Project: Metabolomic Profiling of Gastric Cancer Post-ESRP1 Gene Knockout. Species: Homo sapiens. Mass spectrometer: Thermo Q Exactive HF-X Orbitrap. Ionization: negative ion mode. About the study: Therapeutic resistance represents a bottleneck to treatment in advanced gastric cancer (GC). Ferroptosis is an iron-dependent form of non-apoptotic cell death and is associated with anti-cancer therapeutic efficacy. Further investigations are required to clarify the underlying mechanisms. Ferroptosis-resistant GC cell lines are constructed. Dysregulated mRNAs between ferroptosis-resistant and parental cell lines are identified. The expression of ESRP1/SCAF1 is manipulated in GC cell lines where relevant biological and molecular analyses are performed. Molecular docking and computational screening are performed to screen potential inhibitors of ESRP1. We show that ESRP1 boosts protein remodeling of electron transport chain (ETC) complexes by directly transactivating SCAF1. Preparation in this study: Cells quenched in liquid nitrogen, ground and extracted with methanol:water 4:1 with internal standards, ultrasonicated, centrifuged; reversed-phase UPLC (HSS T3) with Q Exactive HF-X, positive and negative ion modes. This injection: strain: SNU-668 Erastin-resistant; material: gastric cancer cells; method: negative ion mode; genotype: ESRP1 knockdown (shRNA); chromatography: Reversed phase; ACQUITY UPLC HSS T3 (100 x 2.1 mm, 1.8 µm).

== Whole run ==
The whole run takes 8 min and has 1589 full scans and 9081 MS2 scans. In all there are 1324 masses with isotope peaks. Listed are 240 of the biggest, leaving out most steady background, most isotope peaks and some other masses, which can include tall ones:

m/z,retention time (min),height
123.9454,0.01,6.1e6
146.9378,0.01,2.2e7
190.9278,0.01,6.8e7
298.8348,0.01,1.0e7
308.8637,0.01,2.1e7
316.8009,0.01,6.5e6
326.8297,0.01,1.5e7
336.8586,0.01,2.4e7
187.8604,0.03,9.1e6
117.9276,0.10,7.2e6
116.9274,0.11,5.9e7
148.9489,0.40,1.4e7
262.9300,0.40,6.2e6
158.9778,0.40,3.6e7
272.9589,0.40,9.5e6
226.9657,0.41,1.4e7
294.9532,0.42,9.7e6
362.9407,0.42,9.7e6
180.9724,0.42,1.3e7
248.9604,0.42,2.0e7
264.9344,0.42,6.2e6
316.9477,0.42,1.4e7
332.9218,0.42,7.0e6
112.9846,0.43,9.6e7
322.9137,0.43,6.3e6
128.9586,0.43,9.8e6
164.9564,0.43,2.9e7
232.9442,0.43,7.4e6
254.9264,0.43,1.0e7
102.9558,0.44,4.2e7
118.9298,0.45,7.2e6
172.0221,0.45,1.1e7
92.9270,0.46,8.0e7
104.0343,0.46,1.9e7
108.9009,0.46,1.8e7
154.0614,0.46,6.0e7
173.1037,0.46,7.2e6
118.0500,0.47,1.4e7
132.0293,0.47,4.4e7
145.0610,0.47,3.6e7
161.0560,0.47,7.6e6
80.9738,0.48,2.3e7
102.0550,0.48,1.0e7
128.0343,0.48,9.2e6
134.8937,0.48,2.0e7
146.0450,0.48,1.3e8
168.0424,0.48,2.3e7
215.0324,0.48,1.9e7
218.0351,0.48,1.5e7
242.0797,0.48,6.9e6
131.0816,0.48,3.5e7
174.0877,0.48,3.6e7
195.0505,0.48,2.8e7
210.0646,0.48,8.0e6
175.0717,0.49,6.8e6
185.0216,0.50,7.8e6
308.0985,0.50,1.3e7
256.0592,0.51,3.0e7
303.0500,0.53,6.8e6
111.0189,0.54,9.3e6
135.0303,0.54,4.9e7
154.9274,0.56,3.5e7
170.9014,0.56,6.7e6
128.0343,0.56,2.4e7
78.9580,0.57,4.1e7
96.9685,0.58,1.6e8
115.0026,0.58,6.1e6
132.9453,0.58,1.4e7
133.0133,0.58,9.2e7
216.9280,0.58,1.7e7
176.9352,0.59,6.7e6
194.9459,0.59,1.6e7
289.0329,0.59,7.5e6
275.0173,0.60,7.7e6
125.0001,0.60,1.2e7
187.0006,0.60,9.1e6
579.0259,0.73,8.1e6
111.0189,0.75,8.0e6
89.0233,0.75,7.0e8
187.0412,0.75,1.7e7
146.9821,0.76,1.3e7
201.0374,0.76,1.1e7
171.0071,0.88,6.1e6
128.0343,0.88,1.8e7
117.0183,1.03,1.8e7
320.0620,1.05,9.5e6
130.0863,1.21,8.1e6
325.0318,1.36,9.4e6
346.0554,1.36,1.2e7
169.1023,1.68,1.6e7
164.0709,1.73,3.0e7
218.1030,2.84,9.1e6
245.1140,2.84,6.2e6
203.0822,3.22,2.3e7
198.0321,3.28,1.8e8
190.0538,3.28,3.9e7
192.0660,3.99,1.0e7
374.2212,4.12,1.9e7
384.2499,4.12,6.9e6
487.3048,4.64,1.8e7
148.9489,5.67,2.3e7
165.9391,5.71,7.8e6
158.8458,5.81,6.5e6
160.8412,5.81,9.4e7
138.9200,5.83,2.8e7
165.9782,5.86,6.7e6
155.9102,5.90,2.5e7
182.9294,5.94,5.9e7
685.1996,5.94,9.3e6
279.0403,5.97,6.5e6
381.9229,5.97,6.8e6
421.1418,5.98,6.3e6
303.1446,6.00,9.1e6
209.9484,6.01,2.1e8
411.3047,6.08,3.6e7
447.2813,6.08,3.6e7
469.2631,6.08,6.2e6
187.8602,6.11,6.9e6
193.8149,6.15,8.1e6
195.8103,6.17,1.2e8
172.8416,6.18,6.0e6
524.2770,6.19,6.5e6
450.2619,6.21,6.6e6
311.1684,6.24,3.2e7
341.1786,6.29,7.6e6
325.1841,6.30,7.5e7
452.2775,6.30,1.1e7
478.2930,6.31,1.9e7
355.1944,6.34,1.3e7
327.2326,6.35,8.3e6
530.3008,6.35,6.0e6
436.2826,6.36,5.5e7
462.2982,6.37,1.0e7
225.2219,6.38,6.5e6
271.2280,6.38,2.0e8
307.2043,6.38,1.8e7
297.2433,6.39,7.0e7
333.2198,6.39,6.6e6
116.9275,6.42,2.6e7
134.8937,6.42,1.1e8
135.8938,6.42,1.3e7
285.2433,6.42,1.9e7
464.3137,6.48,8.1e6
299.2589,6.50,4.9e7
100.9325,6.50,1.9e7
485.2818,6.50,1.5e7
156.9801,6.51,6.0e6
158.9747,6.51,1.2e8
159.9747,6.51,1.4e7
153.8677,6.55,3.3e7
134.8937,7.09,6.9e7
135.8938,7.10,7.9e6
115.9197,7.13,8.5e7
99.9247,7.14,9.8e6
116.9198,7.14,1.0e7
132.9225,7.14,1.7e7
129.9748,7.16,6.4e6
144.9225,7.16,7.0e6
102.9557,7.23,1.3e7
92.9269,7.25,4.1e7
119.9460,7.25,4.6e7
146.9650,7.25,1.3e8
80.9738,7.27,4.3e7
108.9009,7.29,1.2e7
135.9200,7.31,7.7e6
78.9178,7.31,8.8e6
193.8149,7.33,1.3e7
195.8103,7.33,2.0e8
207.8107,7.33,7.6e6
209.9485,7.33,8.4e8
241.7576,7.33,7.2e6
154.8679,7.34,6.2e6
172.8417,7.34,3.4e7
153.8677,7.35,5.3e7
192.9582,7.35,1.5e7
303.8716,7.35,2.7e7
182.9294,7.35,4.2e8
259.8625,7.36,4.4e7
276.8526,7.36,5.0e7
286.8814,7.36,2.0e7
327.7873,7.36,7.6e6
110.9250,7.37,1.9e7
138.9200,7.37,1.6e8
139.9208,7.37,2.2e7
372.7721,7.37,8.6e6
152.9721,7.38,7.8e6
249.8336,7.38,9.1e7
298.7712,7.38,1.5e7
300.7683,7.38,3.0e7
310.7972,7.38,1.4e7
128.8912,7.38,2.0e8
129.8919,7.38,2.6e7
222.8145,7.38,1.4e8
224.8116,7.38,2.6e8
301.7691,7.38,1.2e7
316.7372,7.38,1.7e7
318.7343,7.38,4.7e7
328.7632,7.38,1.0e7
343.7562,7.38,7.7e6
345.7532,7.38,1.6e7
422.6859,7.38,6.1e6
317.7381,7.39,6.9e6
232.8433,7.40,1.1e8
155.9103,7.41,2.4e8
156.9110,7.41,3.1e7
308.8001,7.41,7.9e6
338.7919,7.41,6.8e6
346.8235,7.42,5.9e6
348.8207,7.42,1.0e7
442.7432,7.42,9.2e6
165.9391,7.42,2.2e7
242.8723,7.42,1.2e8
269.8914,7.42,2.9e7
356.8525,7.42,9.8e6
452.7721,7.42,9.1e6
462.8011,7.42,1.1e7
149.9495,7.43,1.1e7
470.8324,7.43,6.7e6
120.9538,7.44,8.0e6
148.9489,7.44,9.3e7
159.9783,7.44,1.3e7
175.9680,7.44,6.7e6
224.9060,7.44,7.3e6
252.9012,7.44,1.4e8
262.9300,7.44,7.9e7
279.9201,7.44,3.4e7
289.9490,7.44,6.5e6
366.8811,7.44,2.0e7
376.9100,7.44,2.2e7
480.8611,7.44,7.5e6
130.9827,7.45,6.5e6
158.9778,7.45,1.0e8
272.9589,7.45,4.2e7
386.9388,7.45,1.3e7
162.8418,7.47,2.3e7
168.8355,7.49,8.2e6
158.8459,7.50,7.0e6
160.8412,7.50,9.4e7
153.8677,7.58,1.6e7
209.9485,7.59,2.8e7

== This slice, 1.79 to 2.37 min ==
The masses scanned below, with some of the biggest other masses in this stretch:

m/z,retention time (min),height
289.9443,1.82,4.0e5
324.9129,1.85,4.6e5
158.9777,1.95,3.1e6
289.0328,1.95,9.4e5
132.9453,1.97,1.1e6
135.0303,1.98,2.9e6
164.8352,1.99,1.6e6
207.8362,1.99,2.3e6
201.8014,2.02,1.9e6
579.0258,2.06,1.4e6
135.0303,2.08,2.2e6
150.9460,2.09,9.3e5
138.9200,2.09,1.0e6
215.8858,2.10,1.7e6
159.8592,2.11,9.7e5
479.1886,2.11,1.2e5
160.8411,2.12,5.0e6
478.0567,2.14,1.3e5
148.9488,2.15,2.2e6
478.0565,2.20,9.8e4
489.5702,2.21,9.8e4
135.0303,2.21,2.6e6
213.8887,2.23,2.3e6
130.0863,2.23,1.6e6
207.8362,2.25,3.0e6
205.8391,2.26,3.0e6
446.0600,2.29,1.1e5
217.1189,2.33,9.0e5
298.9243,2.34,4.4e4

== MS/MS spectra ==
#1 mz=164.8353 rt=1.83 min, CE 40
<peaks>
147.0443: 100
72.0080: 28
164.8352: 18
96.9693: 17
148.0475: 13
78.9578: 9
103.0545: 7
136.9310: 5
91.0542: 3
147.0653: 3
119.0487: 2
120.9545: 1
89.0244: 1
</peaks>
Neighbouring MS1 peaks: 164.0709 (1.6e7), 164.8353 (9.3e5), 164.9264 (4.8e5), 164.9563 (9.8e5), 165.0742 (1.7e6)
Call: No annotation. The spectrum may be mixed.

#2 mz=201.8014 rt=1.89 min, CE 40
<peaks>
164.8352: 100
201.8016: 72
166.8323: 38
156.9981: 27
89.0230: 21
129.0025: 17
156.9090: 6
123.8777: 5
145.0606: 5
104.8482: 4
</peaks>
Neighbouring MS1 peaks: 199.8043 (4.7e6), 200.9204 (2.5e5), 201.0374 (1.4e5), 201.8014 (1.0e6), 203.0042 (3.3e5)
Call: Reads as inorganic or metal-containing ion. A better scan would help confirm this.

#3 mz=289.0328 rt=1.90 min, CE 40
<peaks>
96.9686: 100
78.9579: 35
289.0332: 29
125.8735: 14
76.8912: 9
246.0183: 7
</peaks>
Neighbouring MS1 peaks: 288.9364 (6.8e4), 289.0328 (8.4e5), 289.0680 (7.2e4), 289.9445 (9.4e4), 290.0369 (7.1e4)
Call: Fragments: 96.9686 H2O4P-, 78.9579 O3P-. Likely formula C7H15O10P ([M-H]-, ion C7H14O10P-).
Chance of each structure for C7H15O10P [M-H]-:
  COC(C(O)C(=O)OP(=O)(O)O)C(O)C(O)CO (0.07)
  glycero-manno-heptose 7-phosphate, O=P(O)(O)OCC(O)C1OC(O)C(O)C(O)C1O (0.04)
  none of these (0.89)

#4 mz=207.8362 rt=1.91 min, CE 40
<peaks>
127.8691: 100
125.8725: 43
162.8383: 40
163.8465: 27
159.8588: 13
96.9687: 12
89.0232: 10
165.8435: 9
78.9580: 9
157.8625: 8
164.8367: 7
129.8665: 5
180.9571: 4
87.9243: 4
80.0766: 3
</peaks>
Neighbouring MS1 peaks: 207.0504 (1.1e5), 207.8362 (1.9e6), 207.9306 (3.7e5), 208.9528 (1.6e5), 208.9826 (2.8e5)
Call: Reads as inorganic or metal-containing ion.

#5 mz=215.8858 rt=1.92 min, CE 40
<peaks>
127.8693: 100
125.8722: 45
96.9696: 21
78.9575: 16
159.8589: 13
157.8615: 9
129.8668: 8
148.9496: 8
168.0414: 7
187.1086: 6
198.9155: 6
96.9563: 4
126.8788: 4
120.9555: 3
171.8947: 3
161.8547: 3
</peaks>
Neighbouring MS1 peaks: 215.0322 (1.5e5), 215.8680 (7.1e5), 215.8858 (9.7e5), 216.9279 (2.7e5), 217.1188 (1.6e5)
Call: Reads as inorganic or metal-containing ion.

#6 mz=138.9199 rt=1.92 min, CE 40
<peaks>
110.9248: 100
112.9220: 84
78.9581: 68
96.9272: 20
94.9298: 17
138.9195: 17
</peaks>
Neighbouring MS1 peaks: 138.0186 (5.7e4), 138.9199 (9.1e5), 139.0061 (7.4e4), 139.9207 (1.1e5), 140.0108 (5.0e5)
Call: Reads as inorganic or metal-containing ion.

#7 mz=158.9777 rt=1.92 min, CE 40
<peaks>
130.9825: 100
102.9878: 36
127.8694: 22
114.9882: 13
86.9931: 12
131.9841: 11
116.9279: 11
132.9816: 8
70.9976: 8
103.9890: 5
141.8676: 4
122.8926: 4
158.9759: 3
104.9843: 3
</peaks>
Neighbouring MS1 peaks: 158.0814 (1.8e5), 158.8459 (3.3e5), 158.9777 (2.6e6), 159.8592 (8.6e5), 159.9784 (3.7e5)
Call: Neutral losses: CO to 130.9825, CO2 to 114.9882.

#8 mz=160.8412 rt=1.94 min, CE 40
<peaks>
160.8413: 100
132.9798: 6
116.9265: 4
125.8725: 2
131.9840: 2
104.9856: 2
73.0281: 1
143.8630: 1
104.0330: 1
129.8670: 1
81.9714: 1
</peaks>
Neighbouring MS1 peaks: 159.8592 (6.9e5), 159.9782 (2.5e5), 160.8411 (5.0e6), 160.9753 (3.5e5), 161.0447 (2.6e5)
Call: Reads as inorganic or metal-containing ion.

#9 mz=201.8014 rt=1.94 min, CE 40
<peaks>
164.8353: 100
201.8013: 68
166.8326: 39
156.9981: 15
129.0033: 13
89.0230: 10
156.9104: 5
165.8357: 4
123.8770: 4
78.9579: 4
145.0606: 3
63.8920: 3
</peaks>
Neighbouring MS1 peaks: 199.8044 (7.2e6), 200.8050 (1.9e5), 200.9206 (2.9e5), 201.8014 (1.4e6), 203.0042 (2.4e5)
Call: Reads as inorganic or metal-containing ion. A better scan would help confirm this.

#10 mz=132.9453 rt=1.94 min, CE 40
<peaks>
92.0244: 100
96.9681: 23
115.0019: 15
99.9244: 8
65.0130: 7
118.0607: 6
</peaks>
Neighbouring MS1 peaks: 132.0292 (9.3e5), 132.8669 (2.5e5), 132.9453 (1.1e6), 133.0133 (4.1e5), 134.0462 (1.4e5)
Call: Neutral losses: HCl to 96.9681.

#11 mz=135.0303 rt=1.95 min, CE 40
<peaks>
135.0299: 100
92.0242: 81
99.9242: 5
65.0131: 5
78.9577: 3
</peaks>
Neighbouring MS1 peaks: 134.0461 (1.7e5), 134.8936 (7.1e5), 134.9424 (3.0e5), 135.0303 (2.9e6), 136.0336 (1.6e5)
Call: Assigned ions: 92.0242 C4H2N3-, 65.0131 C3HN2-. Composition C5H3N4O-; not identified further.

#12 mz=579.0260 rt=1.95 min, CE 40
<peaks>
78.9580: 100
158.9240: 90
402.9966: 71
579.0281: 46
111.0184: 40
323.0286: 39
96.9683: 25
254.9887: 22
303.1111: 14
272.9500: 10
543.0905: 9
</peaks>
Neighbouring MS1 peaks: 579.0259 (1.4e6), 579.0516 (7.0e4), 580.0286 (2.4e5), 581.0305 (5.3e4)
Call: Fragments: 323.0286 C7H17O10P2-, 111.0184 C4H3N2O2-, 78.9580 O3P-. C15H22N2O18P2, seen as [M-H]-. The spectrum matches Uridine 5'-diphosphoglucuronic acid, O=C(O)C1OC(OP(=O)(O)OP(=O)(O)OCC2OC(n3ccc(O)nc3=O)C(O)C2O)C(O)C(O)C1O (MSI level 2). A positional isomer or stereoisomer could give the same spectrum. Class: Pyrimidine nucleotides.

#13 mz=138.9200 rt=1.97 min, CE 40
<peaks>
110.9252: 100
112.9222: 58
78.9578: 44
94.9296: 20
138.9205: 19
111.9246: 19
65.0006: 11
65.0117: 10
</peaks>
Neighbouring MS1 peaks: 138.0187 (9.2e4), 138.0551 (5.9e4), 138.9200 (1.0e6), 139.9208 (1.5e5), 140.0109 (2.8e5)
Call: Reads as inorganic or metal-containing ion.

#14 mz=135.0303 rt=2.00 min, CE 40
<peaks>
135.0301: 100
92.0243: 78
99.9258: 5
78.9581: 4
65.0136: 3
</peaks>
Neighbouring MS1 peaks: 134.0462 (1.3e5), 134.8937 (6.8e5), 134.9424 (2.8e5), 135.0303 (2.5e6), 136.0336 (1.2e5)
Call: Fragment formulas: 92.0243 C4H2N3-, 65.0136 C3HN2-. Composition C5H3N4O-; not identified further.

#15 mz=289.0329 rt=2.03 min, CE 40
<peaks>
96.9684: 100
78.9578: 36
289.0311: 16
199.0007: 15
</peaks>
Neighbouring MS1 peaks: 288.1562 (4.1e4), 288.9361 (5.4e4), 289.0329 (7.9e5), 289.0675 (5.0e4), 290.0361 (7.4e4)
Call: Peaks explained: 199.0007 C4H8O7P-, 96.9684 H2O4P-, 78.9578 O3P-. Likely formula C7H15O10P ([M-H]-, ion C7H14O10P-). Likely class: Organooxygen compounds.
Chance of each structure for C7H15O10P [M-H]-:
  O=CC(O)C(O)C(O)C(O)C(O)COP(=O)(O)O (0.11)
  O=P(O)(O)OCC1OC(O)(CO)C(O)C(O)C1O (0.06)
  none of these (0.83)

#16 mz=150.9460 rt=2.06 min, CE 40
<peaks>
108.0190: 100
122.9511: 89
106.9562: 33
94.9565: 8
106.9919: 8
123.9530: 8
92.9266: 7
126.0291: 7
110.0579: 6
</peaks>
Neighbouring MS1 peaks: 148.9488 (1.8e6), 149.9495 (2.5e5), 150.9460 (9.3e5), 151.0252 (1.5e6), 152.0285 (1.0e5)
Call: Reads as inorganic or metal-containing ion. The spectrum may be mixed.

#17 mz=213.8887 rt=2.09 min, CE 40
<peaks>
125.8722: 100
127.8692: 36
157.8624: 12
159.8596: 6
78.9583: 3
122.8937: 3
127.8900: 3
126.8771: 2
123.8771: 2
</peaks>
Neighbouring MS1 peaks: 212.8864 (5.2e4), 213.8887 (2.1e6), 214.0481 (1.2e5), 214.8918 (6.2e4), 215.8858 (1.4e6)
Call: Reads as inorganic or metal-containing ion.

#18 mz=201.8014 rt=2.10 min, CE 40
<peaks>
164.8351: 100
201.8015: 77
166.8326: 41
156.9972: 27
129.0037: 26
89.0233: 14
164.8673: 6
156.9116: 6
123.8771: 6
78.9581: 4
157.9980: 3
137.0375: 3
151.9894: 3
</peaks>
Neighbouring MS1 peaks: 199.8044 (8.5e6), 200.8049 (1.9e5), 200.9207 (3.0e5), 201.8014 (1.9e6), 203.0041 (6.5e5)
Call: Reads as inorganic or metal-containing ion. A better scan would help confirm this.

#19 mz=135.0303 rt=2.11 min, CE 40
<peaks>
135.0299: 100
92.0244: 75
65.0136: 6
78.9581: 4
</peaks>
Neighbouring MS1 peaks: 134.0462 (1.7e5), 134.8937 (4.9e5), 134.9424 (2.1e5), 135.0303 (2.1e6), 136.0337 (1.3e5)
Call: Fragments: 92.0244 C4H2N3-, 65.0136 C3HN2-. Composition C5H3N4O-; not identified further.

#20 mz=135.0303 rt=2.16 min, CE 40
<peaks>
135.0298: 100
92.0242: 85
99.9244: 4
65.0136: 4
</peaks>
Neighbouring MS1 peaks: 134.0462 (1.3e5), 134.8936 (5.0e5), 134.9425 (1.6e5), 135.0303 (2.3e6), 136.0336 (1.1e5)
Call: Fragment formulas: 92.0242 C4H2N3-, 65.0136 C3HN2-. Composition C5H3N4O-; not identified further.

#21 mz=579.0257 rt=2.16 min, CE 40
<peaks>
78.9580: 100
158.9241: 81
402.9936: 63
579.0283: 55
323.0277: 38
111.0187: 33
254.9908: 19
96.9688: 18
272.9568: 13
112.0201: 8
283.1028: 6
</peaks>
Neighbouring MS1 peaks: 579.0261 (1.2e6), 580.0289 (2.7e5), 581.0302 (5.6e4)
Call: Neutral losses: C6H8O6 (an anhydro-hexuronic acid) to 402.9936. Diagnostic: 78.9580 metaphosphate. Neutral formula C15H22N2O18P2 ([M-H]-); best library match Uridine 5'-diphosphoglucuronic acid, SMILES O=C(O)C1OC(OP(=O)(O)OP(=O)(O)OCC2OC(n3ccc(O)nc3=O)C(O)C2O)C(O)C(O)C1O. No standard was run, so an isomer is possible. Compound class: Nucleosides, nucleotides, and analogues > Pyrimidine nucleotides.

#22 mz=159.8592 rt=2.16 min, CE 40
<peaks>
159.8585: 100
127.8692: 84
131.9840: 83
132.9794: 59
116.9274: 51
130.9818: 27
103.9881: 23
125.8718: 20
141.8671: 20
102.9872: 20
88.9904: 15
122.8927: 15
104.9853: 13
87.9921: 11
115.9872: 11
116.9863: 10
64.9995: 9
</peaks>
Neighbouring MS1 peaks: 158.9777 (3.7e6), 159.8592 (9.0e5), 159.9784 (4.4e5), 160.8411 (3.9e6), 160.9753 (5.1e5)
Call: Reads as inorganic or metal-containing ion.

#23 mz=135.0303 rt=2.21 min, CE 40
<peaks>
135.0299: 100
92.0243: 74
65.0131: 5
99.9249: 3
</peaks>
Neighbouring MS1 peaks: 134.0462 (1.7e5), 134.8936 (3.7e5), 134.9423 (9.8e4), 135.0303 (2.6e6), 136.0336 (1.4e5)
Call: Peaks explained: 92.0243 C4H2N3-, 65.0131 C3HN2-. Composition C5H3N4O-; not identified further.

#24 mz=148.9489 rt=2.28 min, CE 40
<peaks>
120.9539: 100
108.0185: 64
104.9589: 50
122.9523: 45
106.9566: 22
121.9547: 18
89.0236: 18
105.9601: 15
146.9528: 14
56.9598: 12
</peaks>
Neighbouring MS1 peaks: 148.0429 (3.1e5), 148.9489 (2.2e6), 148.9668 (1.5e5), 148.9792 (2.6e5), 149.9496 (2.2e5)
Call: Reads as inorganic or metal-containing ion.

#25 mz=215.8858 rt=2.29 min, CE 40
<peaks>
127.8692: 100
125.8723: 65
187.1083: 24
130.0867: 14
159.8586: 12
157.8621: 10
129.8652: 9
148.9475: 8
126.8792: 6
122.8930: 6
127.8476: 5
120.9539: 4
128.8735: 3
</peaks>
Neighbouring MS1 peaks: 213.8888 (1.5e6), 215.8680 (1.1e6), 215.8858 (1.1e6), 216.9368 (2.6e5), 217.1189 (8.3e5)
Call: Reads as inorganic or metal-containing ion.

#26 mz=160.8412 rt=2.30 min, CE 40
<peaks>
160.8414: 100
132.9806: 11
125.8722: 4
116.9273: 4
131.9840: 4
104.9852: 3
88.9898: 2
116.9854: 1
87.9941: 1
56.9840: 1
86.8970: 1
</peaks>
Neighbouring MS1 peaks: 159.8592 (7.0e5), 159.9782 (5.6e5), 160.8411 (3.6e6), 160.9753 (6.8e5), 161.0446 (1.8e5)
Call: Reads as inorganic or metal-containing ion.

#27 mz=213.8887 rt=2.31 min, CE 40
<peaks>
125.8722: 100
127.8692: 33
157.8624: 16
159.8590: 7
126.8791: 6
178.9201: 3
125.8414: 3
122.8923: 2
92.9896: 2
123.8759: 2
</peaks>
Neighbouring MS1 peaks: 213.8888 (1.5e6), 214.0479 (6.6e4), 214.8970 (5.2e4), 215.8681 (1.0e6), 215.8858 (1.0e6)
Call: Reads as inorganic or metal-containing ion.

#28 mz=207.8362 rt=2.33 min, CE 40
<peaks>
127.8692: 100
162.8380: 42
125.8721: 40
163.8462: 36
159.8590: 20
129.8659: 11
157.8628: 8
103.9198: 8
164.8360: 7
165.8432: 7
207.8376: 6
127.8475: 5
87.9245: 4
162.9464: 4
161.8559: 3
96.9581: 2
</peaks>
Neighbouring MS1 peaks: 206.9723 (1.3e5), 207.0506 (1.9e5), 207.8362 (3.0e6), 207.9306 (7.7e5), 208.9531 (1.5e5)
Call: Reads as inorganic or metal-containing ion.

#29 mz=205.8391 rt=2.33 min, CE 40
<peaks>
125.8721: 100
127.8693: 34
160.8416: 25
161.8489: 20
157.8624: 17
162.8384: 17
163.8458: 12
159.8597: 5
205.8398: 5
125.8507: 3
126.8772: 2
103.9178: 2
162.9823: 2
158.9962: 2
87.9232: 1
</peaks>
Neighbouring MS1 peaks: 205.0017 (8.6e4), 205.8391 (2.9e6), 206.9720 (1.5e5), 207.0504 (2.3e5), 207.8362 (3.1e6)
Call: Reads as inorganic or metal-containing ion.

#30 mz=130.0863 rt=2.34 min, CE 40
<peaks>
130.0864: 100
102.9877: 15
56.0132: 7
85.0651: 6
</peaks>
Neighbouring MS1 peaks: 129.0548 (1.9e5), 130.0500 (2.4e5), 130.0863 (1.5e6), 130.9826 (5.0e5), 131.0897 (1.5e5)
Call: Neutral losses: CH3NO to 85.0651. Assigned ions: 85.0651 C5H9O-, 56.0132 C2H2NO-. Ion formula probably C6H12NO2-.

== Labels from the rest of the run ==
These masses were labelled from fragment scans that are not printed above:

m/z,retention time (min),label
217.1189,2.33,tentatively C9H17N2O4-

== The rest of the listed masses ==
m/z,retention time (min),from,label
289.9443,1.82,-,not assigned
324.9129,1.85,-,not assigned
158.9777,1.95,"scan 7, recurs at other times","not assigned (perhaps background, or a peak's tail)"
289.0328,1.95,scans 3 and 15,probably C7H15O10P [M-H]-
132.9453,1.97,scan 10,not assigned
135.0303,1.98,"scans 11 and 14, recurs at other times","C5H3N4O- (perhaps background, or a peak's tail)"
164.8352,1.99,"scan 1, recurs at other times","not assigned (perhaps background, or a peak's tail)"
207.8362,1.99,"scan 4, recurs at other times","probably an inorganic or metal-containing ion (perhaps background, or a peak's tail)"
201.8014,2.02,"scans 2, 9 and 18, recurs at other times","probably an inorganic or metal-containing ion (perhaps background, or a peak's tail)"
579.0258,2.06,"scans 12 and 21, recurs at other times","putatively Uridine 5'-diphosphoglucuronic acid or an isomer, C15H22N2O18P2 [M-H]- (perhaps background, or a peak's tail)"
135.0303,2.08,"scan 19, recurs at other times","C5H3N4O- (perhaps background, or a peak's tail)"
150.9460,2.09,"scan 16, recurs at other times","probably an inorganic or metal-containing ion (perhaps background, or a peak's tail)"
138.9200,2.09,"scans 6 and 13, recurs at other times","probably an inorganic or metal-containing ion (perhaps background, or a peak's tail)"
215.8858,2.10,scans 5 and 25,probably an inorganic or metal-containing ion
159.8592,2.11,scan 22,probably an inorganic or metal-containing ion
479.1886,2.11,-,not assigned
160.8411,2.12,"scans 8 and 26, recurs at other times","probably an inorganic or metal-containing ion (perhaps background, or a peak's tail)"
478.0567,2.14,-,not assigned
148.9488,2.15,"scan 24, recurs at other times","probably an inorganic or metal-containing ion (perhaps background, or a peak's tail)"
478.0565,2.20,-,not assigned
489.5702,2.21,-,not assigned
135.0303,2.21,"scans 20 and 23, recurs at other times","C5H3N4O- (perhaps background, or a peak's tail)"
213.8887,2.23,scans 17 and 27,probably an inorganic or metal-containing ion
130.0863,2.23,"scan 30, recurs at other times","tentatively C6H12NO2- (perhaps background, or a peak's tail)"
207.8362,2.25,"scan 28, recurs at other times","probably an inorganic or metal-containing ion (perhaps background, or a peak's tail)"
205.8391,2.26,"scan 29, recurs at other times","probably an inorganic or metal-containing ion (perhaps background, or a peak's tail)"
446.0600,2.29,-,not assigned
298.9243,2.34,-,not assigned